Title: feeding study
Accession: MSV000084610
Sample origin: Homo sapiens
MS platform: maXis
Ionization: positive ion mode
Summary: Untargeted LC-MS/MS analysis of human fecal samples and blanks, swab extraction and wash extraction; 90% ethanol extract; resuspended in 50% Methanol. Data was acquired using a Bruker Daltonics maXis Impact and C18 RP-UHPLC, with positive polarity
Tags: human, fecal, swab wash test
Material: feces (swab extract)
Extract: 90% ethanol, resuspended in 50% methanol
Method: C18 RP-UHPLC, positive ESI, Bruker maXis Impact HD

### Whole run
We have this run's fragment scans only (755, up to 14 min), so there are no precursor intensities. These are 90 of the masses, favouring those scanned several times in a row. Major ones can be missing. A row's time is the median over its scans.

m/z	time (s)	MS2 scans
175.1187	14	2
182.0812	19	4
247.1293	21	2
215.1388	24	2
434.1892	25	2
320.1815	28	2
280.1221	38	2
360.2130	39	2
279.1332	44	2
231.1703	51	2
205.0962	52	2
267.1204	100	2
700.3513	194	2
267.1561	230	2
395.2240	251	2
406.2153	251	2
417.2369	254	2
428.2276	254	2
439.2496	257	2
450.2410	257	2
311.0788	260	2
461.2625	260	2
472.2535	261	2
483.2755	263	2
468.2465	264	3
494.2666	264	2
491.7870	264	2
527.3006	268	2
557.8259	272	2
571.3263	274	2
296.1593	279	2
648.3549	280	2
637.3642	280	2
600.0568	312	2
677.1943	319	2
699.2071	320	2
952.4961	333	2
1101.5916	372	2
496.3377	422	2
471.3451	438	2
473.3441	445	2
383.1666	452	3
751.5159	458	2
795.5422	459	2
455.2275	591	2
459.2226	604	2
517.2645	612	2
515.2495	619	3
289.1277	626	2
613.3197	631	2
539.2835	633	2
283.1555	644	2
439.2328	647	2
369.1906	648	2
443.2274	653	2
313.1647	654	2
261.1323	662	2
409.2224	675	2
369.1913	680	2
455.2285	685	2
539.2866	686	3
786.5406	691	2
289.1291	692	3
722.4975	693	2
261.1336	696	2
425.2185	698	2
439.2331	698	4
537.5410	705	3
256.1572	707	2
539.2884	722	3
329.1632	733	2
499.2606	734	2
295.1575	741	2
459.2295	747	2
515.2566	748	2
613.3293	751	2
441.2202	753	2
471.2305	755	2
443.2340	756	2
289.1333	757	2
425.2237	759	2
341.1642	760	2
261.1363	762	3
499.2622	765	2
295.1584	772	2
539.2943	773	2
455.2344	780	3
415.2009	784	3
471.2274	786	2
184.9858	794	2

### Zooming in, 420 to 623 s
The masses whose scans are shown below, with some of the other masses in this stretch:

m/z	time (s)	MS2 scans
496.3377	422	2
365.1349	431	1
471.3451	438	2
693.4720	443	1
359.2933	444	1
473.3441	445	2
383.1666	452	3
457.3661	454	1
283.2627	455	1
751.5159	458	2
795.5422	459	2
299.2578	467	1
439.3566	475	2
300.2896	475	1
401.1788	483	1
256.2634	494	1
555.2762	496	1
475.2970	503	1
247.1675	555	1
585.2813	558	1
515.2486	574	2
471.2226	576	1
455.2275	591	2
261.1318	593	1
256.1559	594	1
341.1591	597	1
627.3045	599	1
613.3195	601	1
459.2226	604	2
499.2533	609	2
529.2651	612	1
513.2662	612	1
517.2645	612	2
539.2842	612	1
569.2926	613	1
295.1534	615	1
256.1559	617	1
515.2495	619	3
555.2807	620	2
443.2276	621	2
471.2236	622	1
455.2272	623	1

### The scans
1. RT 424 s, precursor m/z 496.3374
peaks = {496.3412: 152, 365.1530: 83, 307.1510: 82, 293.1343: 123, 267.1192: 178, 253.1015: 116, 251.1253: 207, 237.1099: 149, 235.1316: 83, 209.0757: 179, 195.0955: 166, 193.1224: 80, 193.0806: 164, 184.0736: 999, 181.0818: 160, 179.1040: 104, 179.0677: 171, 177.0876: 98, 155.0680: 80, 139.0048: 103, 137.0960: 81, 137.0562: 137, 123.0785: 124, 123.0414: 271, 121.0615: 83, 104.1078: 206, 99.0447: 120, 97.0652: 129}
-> Fragments are those of a lysophosphatidylcholine. Mass fits LPC 16:0, C24H50NO7P, as [M+H]+.
Annotated peaks: 496.3412 C24H51NO7P+ precursor; 251.1253 C14H19O4+; 237.1099 C13H17O4+; 235.1316 C14H19O3+; 193.1224 C12H17O2+; 179.1040 C11H15O2+; 179.0677 C10H11O3+; 155.0680 C8H11O3+; 137.0960 C9H13O+; 104.1078 C5H14NO+; 99.0447 C5H7O2+; 97.0652 C6H9O+

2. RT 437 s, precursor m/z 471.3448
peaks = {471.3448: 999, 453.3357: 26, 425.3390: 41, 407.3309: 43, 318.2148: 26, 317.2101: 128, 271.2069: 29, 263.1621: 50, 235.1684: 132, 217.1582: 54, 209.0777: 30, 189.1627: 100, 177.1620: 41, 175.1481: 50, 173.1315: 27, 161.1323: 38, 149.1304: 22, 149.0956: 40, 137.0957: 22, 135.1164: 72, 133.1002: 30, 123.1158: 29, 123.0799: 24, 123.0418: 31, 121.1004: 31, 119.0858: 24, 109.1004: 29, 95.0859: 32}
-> [M+H]+ of enoxolone (C30H46O4); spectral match. CC1(C(=O)O)CCC2(C)CCC3(C)C(=CC(=O)C4C5(C)CCC(O)C(C)(C)C5CCC43C)C2C1 Could also be CC1(C(=O)O)CCC2(C)CCC3(C)C(=C2C1)CC(=O)C1C2(C)CCC(O)C(C)(C)C2CCC13C. (Lipids and lipid-like molecules > Prenol lipids).
Annotated peaks: 471.3448 C30H47O4+ precursor; 453.3357 C30H45O3+; 425.3390 C29H45O2+; 407.3309 C29H43O+; 317.2101 C20H29O3+; 271.2069 C19H27O+; 263.1621 C16H23O3+; 235.1684 C15H23O2+; 217.1582 C15H21O+; 189.1627 C14H21+; 177.1620 C13H21+; 175.1481 C13H19+; 173.1315 C13H17+; 161.1323 C12H17+; 149.1304 C11H17+; 149.0956 C10H13O+; 135.1164 C10H15+; 133.1002 C10H13+; 123.1158 C9H15+; 121.1004 C9H13+; 119.0858 C9H11+; 109.1004 C8H13+; 95.0859 C7H11+

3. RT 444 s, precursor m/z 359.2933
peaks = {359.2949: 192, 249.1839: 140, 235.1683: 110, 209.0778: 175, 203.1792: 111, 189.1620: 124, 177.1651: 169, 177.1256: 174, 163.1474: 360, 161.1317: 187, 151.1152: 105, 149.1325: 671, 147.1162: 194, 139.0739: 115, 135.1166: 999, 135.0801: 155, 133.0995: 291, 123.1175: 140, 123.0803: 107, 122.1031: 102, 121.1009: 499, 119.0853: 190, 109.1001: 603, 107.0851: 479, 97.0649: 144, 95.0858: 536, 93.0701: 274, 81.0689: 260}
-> Ion formula C24H39O2+; adduct and structure open. Likely class: Steroids and steroid derivatives.
Annotated peaks: 359.2949 C24H39O2+ precursor; 249.1839 C16H25O2+; 235.1683 C15H23O2+; 203.1792 C15H23+; 189.1620 C14H21+; 177.1651 C13H21+; 177.1256 C12H17O+; 163.1474 C12H19+; 161.1317 C12H17+; 149.1325 C11H17+; 147.1162 C11H15+; 139.0739 C8H11O2+; 135.1166 C10H15+; 135.0801 C9H11O+; 133.0995 C10H13+; 123.1175 C9H15+; 121.1009 C9H13+; 119.0853 C9H11+; 109.1001 C8H13+; 107.0851 C8H11+; 97.0649 C6H9O+; 95.0858 C7H11+; 93.0701 C7H9+; 81.0689 C6H9+

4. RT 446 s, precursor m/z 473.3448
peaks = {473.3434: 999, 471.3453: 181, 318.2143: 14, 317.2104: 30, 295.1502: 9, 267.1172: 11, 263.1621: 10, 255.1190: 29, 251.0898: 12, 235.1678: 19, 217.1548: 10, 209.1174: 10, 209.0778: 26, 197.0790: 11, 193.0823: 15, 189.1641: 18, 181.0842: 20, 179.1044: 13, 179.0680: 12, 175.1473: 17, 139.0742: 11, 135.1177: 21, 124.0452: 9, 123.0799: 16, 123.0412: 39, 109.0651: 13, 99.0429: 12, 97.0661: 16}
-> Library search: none. No confident formula. Low-mass fragments fit 135.1177 C10H15+, 97.0661 C6H9O+.

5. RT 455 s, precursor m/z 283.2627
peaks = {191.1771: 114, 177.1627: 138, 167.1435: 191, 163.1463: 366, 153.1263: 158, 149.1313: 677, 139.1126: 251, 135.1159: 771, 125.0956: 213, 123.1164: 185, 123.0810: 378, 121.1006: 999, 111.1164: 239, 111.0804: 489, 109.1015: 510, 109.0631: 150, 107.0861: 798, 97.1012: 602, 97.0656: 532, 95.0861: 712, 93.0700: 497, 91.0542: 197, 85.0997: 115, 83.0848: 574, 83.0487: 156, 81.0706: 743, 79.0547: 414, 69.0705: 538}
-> Likely formula C18H34O2 ([M+H]+, ion C18H35O2+).
Annotated peaks: 167.1435 C11H19O+; 153.1263 C10H17O+; 149.1313 C11H17+; 139.1126 C9H15O+; 135.1159 C10H15+; 125.0956 C8H13O+; 123.1164 C9H15+; 121.1006 C9H13+; 111.1164 C8H15+; 111.0804 C7H11O+; 109.1015 C8H13+; 109.0631 C7H9O+; 107.0861 C8H11+; 97.1012 C7H13+; 97.0656 C6H9O+; 95.0861 C7H11+; 93.0700 C7H9+; 91.0542 C7H7+; 85.0997 C6H13+; 83.0848 C6H11+; 83.0487 C5H7O+; 81.0706 C6H9+; 79.0547 C6H7+; 69.0705 C5H9+

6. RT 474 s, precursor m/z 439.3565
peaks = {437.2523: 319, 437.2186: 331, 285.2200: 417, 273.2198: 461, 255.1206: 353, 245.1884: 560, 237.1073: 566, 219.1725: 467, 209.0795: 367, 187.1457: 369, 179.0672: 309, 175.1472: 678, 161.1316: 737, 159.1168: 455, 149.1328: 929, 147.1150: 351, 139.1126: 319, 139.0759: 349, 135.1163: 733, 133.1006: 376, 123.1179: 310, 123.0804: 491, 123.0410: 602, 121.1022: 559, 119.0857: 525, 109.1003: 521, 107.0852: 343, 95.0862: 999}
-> Ion formula C30H47O2+; adduct and structure open.
Annotated peaks: 285.2200 C20H29O+; 273.2198 C19H29O+; 245.1884 C17H25O+; 219.1725 C15H23O+; 187.1457 C14H19+; 175.1472 C13H19+; 161.1316 C12H17+; 159.1168 C12H15+; 149.1328 C11H17+; 147.1150 C11H15+; 139.1126 C9H15O+; 139.0759 C8H11O2+; 135.1163 C10H15+; 133.1006 C10H13+; 123.1179 C9H15+; 121.1022 C9H13+; 119.0857 C9H11+; 109.1003 C8H13+; 107.0852 C8H11+; 95.0862 C7H11+

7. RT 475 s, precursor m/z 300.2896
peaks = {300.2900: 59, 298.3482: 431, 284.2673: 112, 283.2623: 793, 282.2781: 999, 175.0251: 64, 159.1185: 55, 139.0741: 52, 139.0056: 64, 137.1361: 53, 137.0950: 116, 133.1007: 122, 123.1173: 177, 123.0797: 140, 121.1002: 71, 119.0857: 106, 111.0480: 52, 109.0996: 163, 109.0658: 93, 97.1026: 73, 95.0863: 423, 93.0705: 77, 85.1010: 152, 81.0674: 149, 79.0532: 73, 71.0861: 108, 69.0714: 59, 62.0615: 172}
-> [M+H]+ of C18H37NO2; probably Palmitoylethanolamide, CCCCCCCCCCCCCCCC(=O)NCCO or a near isomer. Likely class: Organonitrogen compounds.
Chance of each structure for C18H37NO2 [M+H]+: Palmitoylethanolamide, CCCCCCCCCCCCCCCC(=O)NCCO: 0.39; N-(3-hydroxypropyl)pentadecanamide, CCCCCCCCCCCCCCC(=O)NCCCO: 0.15; N-(2-hydroxypropyl)pentadecanamide, CCCCCCCCCCCCCCC(=O)NCC(C)O: 0.08; something else: 0.38
Annotated peaks: 300.2900 C18H38NO2+ precursor; 283.2623 C18H35O2+; 282.2781 C18H36NO+; 137.0950 C9H13O+; 133.1007 C10H13+; 123.1173 C9H15+; 121.1002 C9H13+; 119.0857 C9H11+; 109.0996 C8H13+; 109.0658 C7H9O+; 97.1026 C7H13+; 95.0863 C7H11+; 93.0705 C7H9+; 85.1010 C6H13+; 79.0532 C6H7+; 71.0861 C5H11+; 69.0714 C5H9+; 62.0615 C2H8NO+

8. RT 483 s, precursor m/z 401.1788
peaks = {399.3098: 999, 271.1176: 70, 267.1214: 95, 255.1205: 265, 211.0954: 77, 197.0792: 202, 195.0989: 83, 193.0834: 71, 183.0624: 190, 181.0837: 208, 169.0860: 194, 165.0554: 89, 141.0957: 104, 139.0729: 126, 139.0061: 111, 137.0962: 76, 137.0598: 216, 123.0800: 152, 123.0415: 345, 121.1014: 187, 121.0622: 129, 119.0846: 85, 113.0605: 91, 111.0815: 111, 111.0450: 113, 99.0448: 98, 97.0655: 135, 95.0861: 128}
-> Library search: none. No confident formula. Losses from the precursor: C6H10O4 to 255.1205. Low-mass fragments fit 121.1014 C9H13+, 95.0861 C7H11+.

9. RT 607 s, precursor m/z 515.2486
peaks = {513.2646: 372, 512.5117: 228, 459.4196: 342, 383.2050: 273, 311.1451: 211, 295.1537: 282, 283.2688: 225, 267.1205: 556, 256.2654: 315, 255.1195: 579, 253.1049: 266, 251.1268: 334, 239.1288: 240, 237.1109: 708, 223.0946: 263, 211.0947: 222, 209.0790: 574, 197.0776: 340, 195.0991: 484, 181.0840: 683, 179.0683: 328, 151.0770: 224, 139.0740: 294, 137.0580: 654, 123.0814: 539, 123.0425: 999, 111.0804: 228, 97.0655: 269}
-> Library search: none. No confident formula. Losses from the precursor: C5H8O4 to 383.2050.

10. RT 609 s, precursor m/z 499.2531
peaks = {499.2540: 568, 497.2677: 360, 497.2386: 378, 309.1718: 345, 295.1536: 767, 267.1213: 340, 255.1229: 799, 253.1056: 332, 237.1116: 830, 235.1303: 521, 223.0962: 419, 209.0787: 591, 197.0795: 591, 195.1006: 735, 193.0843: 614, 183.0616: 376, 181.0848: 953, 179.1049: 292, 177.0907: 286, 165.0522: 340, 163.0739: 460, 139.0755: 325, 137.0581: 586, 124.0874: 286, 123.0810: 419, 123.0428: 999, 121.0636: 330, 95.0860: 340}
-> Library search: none. Formula candidates: C25H39O10+ 0.27. Low-mass fragments fit 95.0860 C7H11+.

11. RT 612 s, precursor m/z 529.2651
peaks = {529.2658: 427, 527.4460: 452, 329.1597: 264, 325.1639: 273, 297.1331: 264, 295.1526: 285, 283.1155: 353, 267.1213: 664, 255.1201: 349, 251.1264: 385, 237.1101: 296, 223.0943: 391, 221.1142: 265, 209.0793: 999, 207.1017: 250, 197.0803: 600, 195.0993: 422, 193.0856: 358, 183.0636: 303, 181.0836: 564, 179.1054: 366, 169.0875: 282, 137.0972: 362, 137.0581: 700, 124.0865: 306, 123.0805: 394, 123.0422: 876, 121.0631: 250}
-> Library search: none. Formula candidates: C26H41O11+ 0.13. Low-mass fragments fit 137.0972 C9H13O+.

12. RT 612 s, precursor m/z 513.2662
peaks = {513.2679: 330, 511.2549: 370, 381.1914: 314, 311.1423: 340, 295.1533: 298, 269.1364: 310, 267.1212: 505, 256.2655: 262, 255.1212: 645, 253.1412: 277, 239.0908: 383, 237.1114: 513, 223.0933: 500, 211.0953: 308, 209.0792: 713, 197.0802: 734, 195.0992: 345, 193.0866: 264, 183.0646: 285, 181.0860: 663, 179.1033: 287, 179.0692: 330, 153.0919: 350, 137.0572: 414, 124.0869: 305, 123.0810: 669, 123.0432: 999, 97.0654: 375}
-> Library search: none. Formula candidates: C24H42NaO10+ 0.14.

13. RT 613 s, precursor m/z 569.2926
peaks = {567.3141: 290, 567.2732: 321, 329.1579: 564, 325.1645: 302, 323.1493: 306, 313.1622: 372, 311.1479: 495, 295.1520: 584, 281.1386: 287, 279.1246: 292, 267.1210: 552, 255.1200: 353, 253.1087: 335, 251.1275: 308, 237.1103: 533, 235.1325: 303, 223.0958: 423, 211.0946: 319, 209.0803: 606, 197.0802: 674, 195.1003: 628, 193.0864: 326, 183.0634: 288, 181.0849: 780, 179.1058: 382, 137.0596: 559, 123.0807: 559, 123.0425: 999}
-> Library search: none. Formula candidates: C29H45O11+ 0.21.

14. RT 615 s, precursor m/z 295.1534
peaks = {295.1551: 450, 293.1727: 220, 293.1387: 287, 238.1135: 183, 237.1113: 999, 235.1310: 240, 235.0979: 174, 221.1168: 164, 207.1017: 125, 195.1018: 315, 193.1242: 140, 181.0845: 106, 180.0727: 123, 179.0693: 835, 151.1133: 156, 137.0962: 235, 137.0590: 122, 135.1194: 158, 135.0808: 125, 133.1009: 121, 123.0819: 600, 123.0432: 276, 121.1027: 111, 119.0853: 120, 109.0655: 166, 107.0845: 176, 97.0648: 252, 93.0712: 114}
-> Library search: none. Formula candidates: C16H23O5+ 0.66. The first would be C16H22O5 as [M+H]+. If C16H23O5+: peaks explained: 237.1113 C13H17O4+, 235.1310 C14H19O3+, 235.0979 C13H15O4+, 221.1168 C13H17O3+, 207.1017 C12H15O3+, 195.1018 C11H15O3+, 181.0845 C10H13O3+, 179.0693 C10H11O3+, 137.0962 C9H13O+, 137.0590 C8H9O2+, 135.0808 C9H11O+, 133.1009 C10H13+, 119.0853 C9H11+, 109.0655 C7H9O+, 107.0845 C8H11+, 97.0648 C6H9O+, 93.0712 C7H9+. Losses from the precursor: C2H4O2 to 235.1310, C6H10O5 to 133.1009.

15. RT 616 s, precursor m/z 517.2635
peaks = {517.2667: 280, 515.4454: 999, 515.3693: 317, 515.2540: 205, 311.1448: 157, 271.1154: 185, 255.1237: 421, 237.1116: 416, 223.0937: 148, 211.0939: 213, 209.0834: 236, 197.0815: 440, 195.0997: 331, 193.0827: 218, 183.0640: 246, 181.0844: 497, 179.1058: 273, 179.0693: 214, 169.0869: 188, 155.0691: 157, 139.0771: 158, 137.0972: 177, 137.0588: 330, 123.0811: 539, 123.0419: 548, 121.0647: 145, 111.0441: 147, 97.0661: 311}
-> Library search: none. No confident formula. Low-mass fragments fit 137.0972 C9H13O+, 97.0661 C6H9O+.

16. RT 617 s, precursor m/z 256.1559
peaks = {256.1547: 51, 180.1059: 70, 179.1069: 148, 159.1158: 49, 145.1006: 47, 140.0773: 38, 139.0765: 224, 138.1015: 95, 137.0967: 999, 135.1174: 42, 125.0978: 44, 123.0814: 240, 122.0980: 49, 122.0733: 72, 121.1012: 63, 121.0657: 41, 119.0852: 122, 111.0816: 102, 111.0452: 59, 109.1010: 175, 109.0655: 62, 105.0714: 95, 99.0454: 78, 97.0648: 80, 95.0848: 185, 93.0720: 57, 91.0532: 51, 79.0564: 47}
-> Ion formula probably C13H22NO4+. This scan alone may not settle the call.
Annotated peaks: 256.1547 C13H22NO4+ precursor; 179.1069 C11H15O2+; 159.1158 C12H15+; 145.1006 C11H13+; 139.0765 C8H11O2+; 137.0967 C9H13O+; 135.1174 C10H15+; 121.1012 C9H13+; 121.0657 C8H9O+; 119.0852 C9H11+; 111.0816 C7H11O+; 111.0452 C6H7O2+; 109.1010 C8H13+; 109.0655 C7H9O+; 99.0454 C5H7O2+; 97.0648 C6H9O+; 95.0848 C7H11+; 91.0532 C7H7+

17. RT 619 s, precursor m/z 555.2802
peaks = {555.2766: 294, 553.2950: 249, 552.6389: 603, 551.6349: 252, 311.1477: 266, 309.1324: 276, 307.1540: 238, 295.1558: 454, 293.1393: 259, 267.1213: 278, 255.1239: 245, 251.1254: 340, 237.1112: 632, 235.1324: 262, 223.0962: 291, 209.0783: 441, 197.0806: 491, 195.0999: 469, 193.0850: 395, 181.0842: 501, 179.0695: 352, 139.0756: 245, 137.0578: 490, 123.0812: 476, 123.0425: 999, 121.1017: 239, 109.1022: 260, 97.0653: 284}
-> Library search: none. No confident formula. Low-mass fragments fit 121.1017 C9H13+, 109.1022 C8H13+.

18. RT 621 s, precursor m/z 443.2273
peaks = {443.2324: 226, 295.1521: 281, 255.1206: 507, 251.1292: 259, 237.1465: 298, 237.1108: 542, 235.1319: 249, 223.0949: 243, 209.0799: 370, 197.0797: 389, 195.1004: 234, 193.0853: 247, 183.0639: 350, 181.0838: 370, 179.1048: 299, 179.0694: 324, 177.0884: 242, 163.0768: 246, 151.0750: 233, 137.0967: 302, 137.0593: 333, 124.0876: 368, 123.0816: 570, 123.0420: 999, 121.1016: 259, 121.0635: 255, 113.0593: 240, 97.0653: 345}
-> Likely formula C20H36O9 ([M+Na]+, ion C20H36NaO9+).
Annotated peaks: 295.1521 C14H24NaO5+; 193.0853 C11H13O3+; 179.0694 C10H11O3+; 151.0750 C9H11O2+; 137.0967 C9H13O+; 137.0593 C8H9O2+; 121.1016 C9H13+; 113.0593 C6H9O2+; 97.0653 C6H9O+

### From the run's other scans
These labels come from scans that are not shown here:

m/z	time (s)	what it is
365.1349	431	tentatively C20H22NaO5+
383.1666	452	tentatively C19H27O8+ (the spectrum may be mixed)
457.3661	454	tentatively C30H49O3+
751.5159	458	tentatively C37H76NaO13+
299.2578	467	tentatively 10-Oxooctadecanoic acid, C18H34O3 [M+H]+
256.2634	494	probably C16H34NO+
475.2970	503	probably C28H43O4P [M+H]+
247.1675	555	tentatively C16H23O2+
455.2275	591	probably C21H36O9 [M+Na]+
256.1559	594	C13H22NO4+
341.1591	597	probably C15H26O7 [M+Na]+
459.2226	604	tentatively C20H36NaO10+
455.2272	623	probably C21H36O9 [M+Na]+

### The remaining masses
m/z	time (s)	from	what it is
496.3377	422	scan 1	LPC 16:0, C24H50NO7P [M+H]+
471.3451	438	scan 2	putatively enoxolone or an isomer, C30H46O4 [M+H]+
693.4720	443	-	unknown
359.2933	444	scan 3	C24H39O2+
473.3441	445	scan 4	unknown
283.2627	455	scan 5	probably C18H34O2 [M+H]+
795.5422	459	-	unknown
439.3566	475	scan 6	C30H47O2+
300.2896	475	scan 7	likely Palmitoylethanolamide or an isomer, C18H37NO2 [M+H]+
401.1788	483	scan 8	unknown
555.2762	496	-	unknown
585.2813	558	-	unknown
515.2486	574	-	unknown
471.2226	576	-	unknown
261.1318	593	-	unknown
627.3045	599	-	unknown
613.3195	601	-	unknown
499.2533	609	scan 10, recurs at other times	unknown (perhaps background, or a peak's tail)
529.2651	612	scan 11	unknown
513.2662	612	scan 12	unknown
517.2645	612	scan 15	unknown
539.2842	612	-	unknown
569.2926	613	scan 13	unknown
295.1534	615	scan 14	unknown
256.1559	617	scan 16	tentatively C13H22NO4+
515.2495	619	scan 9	unknown
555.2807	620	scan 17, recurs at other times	unknown (perhaps background, or a peak's tail)
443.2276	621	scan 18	probably C20H36O9 [M+Na]+
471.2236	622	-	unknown